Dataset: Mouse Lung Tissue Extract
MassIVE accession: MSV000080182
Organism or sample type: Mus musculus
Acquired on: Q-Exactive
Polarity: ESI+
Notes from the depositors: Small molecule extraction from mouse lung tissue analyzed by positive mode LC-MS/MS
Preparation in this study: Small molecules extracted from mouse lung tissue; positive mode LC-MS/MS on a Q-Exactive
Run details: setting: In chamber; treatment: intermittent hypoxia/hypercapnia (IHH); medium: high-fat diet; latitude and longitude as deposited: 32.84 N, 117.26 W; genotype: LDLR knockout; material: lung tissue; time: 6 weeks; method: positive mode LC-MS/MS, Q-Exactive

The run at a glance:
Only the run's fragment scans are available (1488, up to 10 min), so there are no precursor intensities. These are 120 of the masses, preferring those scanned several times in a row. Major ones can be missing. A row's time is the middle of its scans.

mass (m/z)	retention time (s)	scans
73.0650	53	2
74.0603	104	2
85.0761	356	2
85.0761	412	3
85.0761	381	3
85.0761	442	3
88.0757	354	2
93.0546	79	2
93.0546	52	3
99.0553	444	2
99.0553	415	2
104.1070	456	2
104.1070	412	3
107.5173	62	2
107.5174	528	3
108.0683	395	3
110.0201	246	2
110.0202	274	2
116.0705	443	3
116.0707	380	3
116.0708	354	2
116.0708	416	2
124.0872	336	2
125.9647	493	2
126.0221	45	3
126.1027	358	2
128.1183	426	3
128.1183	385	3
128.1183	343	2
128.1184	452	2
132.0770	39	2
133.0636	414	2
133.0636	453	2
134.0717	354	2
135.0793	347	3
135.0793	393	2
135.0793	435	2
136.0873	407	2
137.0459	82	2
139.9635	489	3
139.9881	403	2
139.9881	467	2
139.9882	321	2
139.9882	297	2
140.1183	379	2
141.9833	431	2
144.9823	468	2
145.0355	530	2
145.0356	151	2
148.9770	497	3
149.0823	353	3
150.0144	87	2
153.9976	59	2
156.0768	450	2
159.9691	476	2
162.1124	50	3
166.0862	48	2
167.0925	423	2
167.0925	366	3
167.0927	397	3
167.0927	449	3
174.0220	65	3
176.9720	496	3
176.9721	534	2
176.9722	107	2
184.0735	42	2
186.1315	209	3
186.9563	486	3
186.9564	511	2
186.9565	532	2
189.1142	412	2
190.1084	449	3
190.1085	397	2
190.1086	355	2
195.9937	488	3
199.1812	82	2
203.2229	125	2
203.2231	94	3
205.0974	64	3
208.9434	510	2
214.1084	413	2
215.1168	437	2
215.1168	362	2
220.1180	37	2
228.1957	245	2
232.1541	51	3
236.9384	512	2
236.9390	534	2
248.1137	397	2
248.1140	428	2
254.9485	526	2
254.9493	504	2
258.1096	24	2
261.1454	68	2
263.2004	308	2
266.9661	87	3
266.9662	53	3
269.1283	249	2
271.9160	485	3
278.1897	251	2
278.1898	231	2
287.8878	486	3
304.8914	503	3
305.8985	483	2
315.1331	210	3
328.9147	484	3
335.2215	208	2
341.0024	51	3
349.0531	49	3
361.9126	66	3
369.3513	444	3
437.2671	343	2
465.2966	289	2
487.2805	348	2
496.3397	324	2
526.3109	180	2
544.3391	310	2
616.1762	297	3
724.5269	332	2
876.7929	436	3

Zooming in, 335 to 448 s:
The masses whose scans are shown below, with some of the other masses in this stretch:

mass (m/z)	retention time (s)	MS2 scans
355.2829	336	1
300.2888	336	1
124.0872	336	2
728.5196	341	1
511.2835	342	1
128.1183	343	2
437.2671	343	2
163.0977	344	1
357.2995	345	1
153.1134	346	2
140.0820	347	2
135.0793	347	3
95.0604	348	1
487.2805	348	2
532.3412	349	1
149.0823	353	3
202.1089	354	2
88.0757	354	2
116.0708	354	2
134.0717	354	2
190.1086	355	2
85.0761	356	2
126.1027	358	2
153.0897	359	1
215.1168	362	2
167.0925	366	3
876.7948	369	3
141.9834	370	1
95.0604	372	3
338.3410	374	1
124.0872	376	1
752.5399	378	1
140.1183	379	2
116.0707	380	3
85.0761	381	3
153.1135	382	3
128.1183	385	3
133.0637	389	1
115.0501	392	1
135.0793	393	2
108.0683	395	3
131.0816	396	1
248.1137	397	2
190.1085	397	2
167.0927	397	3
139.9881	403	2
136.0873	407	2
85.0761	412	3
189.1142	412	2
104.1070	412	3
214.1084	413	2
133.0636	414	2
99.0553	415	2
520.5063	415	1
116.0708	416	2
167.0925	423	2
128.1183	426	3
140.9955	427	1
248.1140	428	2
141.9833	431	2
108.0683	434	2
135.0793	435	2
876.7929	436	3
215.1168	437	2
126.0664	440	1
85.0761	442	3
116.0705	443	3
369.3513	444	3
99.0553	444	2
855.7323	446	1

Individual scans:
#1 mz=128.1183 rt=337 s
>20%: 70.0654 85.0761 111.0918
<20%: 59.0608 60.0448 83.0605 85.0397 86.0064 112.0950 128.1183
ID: Ion formula C6H14N3+; adduct and structure open.
Annotated peaks: 128.1183 C6H14N3+ (precursor) | 111.0918 C6H11N2+ (loss of NH3) | 85.0761 C4H9N2+ (loss of C2H5N) | 83.0605 C4H7N2+ (loss of C2H7N) | 70.0654 C4H8N+ (loss of C2H6N2) | 59.0608 C2H7N2+ (loss of C4H7N)
Candidates for C6H13N3 [M+H]+, with the chance of each: 2-(2-methyl-4,5-dihydroimidazol-1-yl)ethanamine, CC1=NCCN1CCN: 10% | none of these: 90%

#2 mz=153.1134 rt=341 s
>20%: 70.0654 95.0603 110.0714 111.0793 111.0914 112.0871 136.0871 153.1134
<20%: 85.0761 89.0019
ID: Ion formula C7H13N4+; adduct and structure open.
Annotated peaks: 153.1134 C7H13N4+ (precursor) | 136.0871 C7H10N3+ (loss of NH3) | 112.0871 C5H10N3+ (loss of C2H3N) | 111.0914 C6H11N2+ (loss of CH2N2) | 110.0714 C5H8N3+ (loss of C2H5N) | 95.0603 C5H7N2+ (loss of C2H6N2) | 85.0761 C4H9N2+ (loss of C3H4N2) | 70.0654 C4H8N+ (loss of C3H5N3)

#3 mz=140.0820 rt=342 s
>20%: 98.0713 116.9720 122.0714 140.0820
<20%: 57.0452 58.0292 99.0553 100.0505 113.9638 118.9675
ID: Ion formula C6H10N3O+; adduct and structure open.
Annotated peaks: 140.0820 C6H10N3O+ (precursor) | 122.0714 C6H8N3+ (loss of H2O) | 100.0505 C3H6N3O+ (loss of C3H4) | 99.0553 C4H7N2O+ (loss of C2H3N) | 98.0713 C4H8N3+ (loss of C2H2O) | 58.0292 C2H4NO+ (loss of C4H6N2) | 57.0452 C2H5N2+ (loss of C4H5NO)

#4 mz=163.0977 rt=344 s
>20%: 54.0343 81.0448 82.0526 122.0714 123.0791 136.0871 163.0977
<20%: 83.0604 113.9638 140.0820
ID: Ion formula C8H11N4+; adduct and structure open.
Annotated peaks: 163.0977 C8H11N4+ (precursor) | 136.0871 C7H10N3+ (loss of HCN) | 123.0791 C6H9N3+• | 122.0714 C6H8N3+ (loss of C2H3N) | 83.0604 C4H7N2+ (loss of C4H4N2) | 81.0448 C4H5N2+ (loss of C4H6N2) | 54.0343 C3H4N+ (loss of C5H7N3)

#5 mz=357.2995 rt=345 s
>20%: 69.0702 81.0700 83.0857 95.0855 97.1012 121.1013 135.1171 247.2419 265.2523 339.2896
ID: A weak lead: MG 18:1, C21H40O4, [M+H]+.
Annotated peaks: 339.2896 C21H39O3+ (loss of H2O) | 265.2523 C18H33O+ (loss of C3H8O3) | 247.2419 C18H31+ | 135.1171 C10H15+ | 121.1013 C9H13+ | 97.1012 C7H13+ | 95.0855 C7H11+ | 83.0857 C6H11+ | 81.0700 C6H9+ | 69.0702 C5H9+

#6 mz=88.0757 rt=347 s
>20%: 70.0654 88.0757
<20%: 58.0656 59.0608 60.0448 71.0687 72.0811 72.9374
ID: Likely formula C4H9NO ([M+H]+, ion C4H10NO+).
Annotated peaks: 88.0757 C4H10NO+ (precursor) | 70.0654 C4H8N+ (loss of H2O)
Candidates for C4H9NO [M+H]+, with the chance of each: 4-Aminobutanal, NCCCC=O: 13% | none of these: 87%

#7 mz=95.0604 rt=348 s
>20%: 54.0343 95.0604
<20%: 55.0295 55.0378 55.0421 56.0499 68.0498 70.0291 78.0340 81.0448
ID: Ion formula C5H7N2+; adduct and structure open.
Annotated peaks: 95.0604 C5H7N2+ (precursor) | 81.0448 C4H5N2+ (loss of CH2) | 68.0498 C4H6N+ (loss of HCN) | 56.0499 C3H6N+ (loss of C2HN) | 55.0295 C2H3N2+ (loss of C3H4) | 54.0343 C3H4N+ (loss of C2H3N)

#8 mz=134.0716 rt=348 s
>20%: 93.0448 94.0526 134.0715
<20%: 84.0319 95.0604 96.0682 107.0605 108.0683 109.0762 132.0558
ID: Ion formula C7H8N3+; adduct and structure open.
Annotated peaks: 134.0715 C7H8N3+ (precursor) | 108.0683 C6H8N2+• | 107.0605 C6H7N2+ (loss of HCN) | 95.0604 C5H7N2+ (loss of C2HN) | 94.0526 C5H6N2+• | 93.0448 C5H5N2+ (loss of C2H3N)

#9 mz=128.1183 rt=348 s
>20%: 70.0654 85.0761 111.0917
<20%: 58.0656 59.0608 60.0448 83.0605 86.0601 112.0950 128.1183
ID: Ion formula C6H14N3+; adduct and structure open.
Annotated peaks: 128.1183 C6H14N3+ (precursor) | 111.0917 C6H11N2+ (loss of NH3) | 85.0761 C4H9N2+ (loss of C2H5N) | 83.0605 C4H7N2+ (loss of C2H7N) | 70.0654 C4H8N+ (loss of C2H6N2) | 59.0608 C2H7N2+ (loss of C4H7N)
Candidates for C6H13N3 [M+H]+, with the chance of each: 2-(2-methyl-4,5-dihydroimidazol-1-yl)ethanamine, CC1=NCCN1CCN: 10% | none of these: 90%

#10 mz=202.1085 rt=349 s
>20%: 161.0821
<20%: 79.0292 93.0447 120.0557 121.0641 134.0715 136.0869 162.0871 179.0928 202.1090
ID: Ion formula C10H12N5+; adduct and structure open.
Annotated peaks: 202.1090 C10H12N5+ (precursor) | 161.0821 C8H9N4+ (loss of C2H3N) | 134.0715 C7H8N3+ (loss of C3H4N2) | 120.0557 C6H6N3+ (loss of C4H6N2) | 93.0447 C5H5N2+ (loss of C5H7N3) | 79.0292 C4H3N2+ (loss of C6H9N3)

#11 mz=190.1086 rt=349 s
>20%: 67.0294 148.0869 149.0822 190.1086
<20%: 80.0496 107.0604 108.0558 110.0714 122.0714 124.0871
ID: Ion formula C9H12N5+; adduct and structure open.
Annotated peaks: 190.1086 C9H12N5+ (precursor) | 149.0822 C7H9N4+ (loss of C2H3N) | 148.0869 C8H10N3+ (loss of CH2N2) | 124.0871 C6H10N3+ (loss of C3H2N2) | 122.0714 C6H8N3+ (loss of C3H4N2) | 110.0714 C5H8N3+ (loss of C4H4N2) | 108.0558 C5H6N3+ (loss of C4H6N2) | 107.0604 C6H7N2+ (loss of C3H5N3) | 80.0496 C5H6N+ (loss of C4H6N4) | 67.0294 C3H3N2+ (loss of C6H9N3)

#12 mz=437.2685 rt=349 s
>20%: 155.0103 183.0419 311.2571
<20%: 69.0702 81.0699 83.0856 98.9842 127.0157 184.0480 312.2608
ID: Likely formula C21H41O7P ([M+H]+, ion C21H42O7P+). Class: Glycerophospholipids.
Annotated peaks: 311.2571 C19H35O3+ (loss of C2H7O4P) | 183.0419 C5H12O5P+ | 155.0103 C3H8O5P+ | 127.0157 C2H8O4P+ | 98.9842 H4O4P+ | 83.0856 C6H11+ | 81.0699 C6H9+ | 69.0702 C5H9+
Candidates for C21H41O7P [M+H]+, with the chance of each: CCCCCCC=CCCCCCCCC(=O)OCC(O)COP(=O)(O)OCC (in silico): 20% | none of these: 80%

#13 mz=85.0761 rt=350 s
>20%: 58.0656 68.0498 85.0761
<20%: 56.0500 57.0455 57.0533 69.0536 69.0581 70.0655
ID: Ion formula C4H9N2+; adduct and structure open.
Annotated peaks: 85.0761 C4H9N2+ (precursor) | 68.0498 C4H6N+ (loss of NH3) | 58.0656 C3H8N+ (loss of HCN) | 57.0455 C2H5N2+ (loss of C2H4) | 56.0500 C3H6N+ (loss of CH3N)

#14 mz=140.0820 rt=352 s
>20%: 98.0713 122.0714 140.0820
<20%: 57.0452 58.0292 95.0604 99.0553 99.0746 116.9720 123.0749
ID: Ion formula C6H10N3O+; adduct and structure open.
Annotated peaks: 140.0820 C6H10N3O+ (precursor) | 122.0714 C6H8N3+ (loss of H2O) | 99.0553 C4H7N2O+ (loss of C2H3N) | 98.0713 C4H8N3+ (loss of C2H2O) | 95.0604 C5H7N2+ (loss of CH3NO) | 58.0292 C2H4NO+ (loss of C4H6N2) | 57.0452 C2H5N2+ (loss of C4H5NO)

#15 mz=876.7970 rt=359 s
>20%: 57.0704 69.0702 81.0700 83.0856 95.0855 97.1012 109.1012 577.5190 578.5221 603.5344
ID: triacylglycerol; TG 52:2; C55H102O6; [M+NH4]+.
Annotated peaks: 603.5344 C39H71O4+ | 577.5190 C37H69O4+ | 109.1012 C8H13+ | 97.1012 C7H13+ | 95.0855 C7H11+ | 83.0856 C6H11+ | 81.0700 C6H9+ | 69.0702 C5H9+ | 57.0704 C4H9+

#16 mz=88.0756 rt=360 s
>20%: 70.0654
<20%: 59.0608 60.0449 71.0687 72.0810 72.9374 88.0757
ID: Likely formula C4H9NO ([M+H]+, ion C4H10NO+).
Annotated peaks: 88.0757 C4H10NO+ (precursor) | 70.0654 C4H8N+ (loss of H2O)
Candidates for C4H9NO [M+H]+, with the chance of each: 4-Aminobutanal, NCCCC=O: 13% | none of these: 87%

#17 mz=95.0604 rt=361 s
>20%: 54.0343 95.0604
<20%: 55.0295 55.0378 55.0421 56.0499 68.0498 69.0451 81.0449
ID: Ion formula C5H7N2+; adduct and structure open.
Annotated peaks: 95.0604 C5H7N2+ (precursor) | 81.0449 C4H5N2+ (loss of CH2) | 68.0498 C4H6N+ (loss of HCN) | 56.0499 C3H6N+ (loss of C2HN) | 55.0295 C2H3N2+ (loss of C3H4) | 54.0343 C3H4N+ (loss of C2H3N)

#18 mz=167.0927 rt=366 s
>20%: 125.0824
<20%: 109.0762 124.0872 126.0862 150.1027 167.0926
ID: Likely formula C7H10N4O ([M+H]+, ion C7H11N4O+). Class: Organonitrogen compounds.
Annotated peaks: 167.0926 C7H11N4O+ (precursor) | 125.0824 C5H9N4+ (loss of C2H2O) | 124.0872 C6H10N3+ (loss of HNCO)
Candidates for C7H10N4O [M+H]+, with the chance of each: CC(=O)Nc1nc(C)nc(C)n1 (in silico): 6% | CC(=O)Nc1nnc(C)c(C)n1 (in silico): 5% | N-[6-(methylamino)pyrimidin-4-yl]acetamide, CNc1cc(NC(C)=O)ncn1: 4% | none of these: 85%

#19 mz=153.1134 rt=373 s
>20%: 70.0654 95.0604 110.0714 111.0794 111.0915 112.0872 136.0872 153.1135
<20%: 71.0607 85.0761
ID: Ion formula C7H13N4+; adduct and structure open.
Annotated peaks: 153.1135 C7H13N4+ (precursor) | 136.0872 C7H10N3+ (loss of NH3) | 112.0872 C5H10N3+ (loss of C2H3N) | 111.0915 C6H11N2+ (loss of CH2N2) | 110.0714 C5H8N3+ (loss of C2H5N) | 95.0604 C5H7N2+ (loss of C2H6N2) | 85.0761 C4H9N2+ (loss of C3H4N2) | 71.0607 C3H7N2+ (loss of C4H6N2) | 70.0654 C4H8N+ (loss of C3H5N3)

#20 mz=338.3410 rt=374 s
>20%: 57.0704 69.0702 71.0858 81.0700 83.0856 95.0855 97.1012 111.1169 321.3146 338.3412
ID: C22H43NO, seen as [M+H]+: FA 22:1 amide. Class: fatty acid amide.
Annotated peaks: 338.3412 C22H44NO+ (precursor) | 321.3146 C22H41O+ (loss of NH3) | 111.1169 C8H15+ | 97.1012 C7H13+ | 95.0855 C7H11+ | 83.0856 C6H11+ | 81.0700 C6H9+ | 71.0858 C5H11+ | 69.0702 C5H9+ | 57.0704 C4H9+

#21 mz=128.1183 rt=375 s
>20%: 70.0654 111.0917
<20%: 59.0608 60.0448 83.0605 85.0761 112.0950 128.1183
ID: Ion formula C6H14N3+; adduct and structure open.
Annotated peaks: 128.1183 C6H14N3+ (precursor) | 111.0917 C6H11N2+ (loss of NH3) | 85.0761 C4H9N2+ (loss of C2H5N) | 83.0605 C4H7N2+ (loss of C2H7N) | 70.0654 C4H8N+ (loss of C2H6N2) | 59.0608 C2H7N2+ (loss of C4H7N)
Candidates for C6H13N3 [M+H]+, with the chance of each: 2-(2-methyl-4,5-dihydroimidazol-1-yl)ethanamine, CC1=NCCN1CCN: 10% | none of these: 90%

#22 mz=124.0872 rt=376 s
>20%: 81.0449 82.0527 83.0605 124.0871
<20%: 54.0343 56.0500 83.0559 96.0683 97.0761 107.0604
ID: Ion formula C6H10N3+; adduct and structure open.
Annotated peaks: 124.0871 C6H10N3+ (precursor) | 107.0604 C6H7N2+ (loss of NH3) | 97.0761 C5H9N2+ (loss of HCN) | 83.0605 C4H7N2+ (loss of C2H3N) | 81.0449 C4H5N2+ (loss of C2H5N) | 56.0500 C3H6N+ (loss of C3H4N2) | 54.0343 C3H4N+ (loss of C3H6N2)

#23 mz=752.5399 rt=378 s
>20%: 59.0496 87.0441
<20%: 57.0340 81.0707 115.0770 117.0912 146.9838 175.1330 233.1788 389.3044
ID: Low-mass fragments fit 87.0441 C4H7O2+, 59.0496 C3H7O+, 57.0340 C3H5O+.

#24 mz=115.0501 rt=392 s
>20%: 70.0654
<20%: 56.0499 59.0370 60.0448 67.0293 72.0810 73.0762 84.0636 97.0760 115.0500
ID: Best ion formula, uncertain: C4H7N2O2+. The call may need more than this one scan. Much of the strong signal is not assigned to this ion.

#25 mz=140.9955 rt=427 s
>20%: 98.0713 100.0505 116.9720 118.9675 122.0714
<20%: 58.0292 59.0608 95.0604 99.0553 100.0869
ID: Unassigned.

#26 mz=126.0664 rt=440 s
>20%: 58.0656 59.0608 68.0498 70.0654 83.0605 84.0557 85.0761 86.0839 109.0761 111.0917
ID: Likely formula C5H7N3O ([M+H]+, ion C5H8N3O+).

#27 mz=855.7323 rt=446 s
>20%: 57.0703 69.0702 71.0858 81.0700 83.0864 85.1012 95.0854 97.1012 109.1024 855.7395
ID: Best ion formula, uncertain: C53H98NaO6+.

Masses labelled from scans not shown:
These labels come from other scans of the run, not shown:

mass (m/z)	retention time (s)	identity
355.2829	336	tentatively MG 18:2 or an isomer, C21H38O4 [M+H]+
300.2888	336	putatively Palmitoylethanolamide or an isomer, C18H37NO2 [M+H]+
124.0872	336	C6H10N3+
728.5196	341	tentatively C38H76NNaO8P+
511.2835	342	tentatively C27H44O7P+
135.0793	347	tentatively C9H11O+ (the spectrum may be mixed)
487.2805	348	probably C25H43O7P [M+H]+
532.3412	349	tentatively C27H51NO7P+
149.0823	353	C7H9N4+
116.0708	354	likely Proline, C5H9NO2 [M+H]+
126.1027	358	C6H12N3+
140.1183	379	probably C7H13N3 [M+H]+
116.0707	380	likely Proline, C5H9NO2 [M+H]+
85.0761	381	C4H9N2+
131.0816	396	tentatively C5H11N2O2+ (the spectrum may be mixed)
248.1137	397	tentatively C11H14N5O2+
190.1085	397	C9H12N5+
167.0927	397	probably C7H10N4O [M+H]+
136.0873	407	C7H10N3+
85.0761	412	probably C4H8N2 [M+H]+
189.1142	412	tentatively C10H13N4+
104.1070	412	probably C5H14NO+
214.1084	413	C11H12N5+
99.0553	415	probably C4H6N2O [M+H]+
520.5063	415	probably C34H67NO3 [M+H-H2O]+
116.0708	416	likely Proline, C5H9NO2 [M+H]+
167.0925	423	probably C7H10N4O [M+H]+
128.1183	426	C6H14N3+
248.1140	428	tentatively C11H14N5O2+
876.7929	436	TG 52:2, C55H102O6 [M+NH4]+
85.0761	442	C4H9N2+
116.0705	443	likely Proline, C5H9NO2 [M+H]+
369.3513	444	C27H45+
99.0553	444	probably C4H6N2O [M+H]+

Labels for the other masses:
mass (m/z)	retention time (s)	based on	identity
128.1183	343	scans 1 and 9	C6H14N3+
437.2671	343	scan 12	probably C21H41O7P [M+H]+
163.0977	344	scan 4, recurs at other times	C8H11N4+ (perhaps background, or a peak's tail)
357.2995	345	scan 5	tentatively MG 18:1, C21H40O4 [M+H]+
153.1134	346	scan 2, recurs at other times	C7H13N4+ (perhaps background, or a peak's tail)
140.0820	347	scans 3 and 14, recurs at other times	C6H10N3O+ (perhaps background, or a peak's tail)
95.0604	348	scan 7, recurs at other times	C5H7N2+ (perhaps background, or a peak's tail)
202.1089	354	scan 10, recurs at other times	C10H12N5+ (perhaps background, or a peak's tail)
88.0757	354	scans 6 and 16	probably C4H9NO [M+H]+
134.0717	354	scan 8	C7H8N3+
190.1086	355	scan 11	C9H12N5+
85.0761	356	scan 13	C4H9N2+
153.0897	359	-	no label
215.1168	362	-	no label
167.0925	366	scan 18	probably C7H10N4O [M+H]+
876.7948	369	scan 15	TG 52:2, C55H102O6 [M+NH4]+
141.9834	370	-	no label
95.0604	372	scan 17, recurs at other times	C5H7N2+ (perhaps background, or a peak's tail)
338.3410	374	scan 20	putatively FA 22:1 amide, C22H43NO [M+H]+, usually a lab contaminant
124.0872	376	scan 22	C6H10N3+
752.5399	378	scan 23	no label
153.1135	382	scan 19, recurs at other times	C7H13N4+ (perhaps background, or a peak's tail)
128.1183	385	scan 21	C6H14N3+
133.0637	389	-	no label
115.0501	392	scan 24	tentatively C4H7N2O2+ (the spectrum may be mixed)
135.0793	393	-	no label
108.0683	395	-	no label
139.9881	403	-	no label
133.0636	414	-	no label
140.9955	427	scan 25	no label
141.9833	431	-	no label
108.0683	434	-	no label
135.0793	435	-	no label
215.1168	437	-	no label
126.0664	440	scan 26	probably C5H7N3O [M+H]+
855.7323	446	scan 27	perhaps an isotope peak of C53H98NaO6+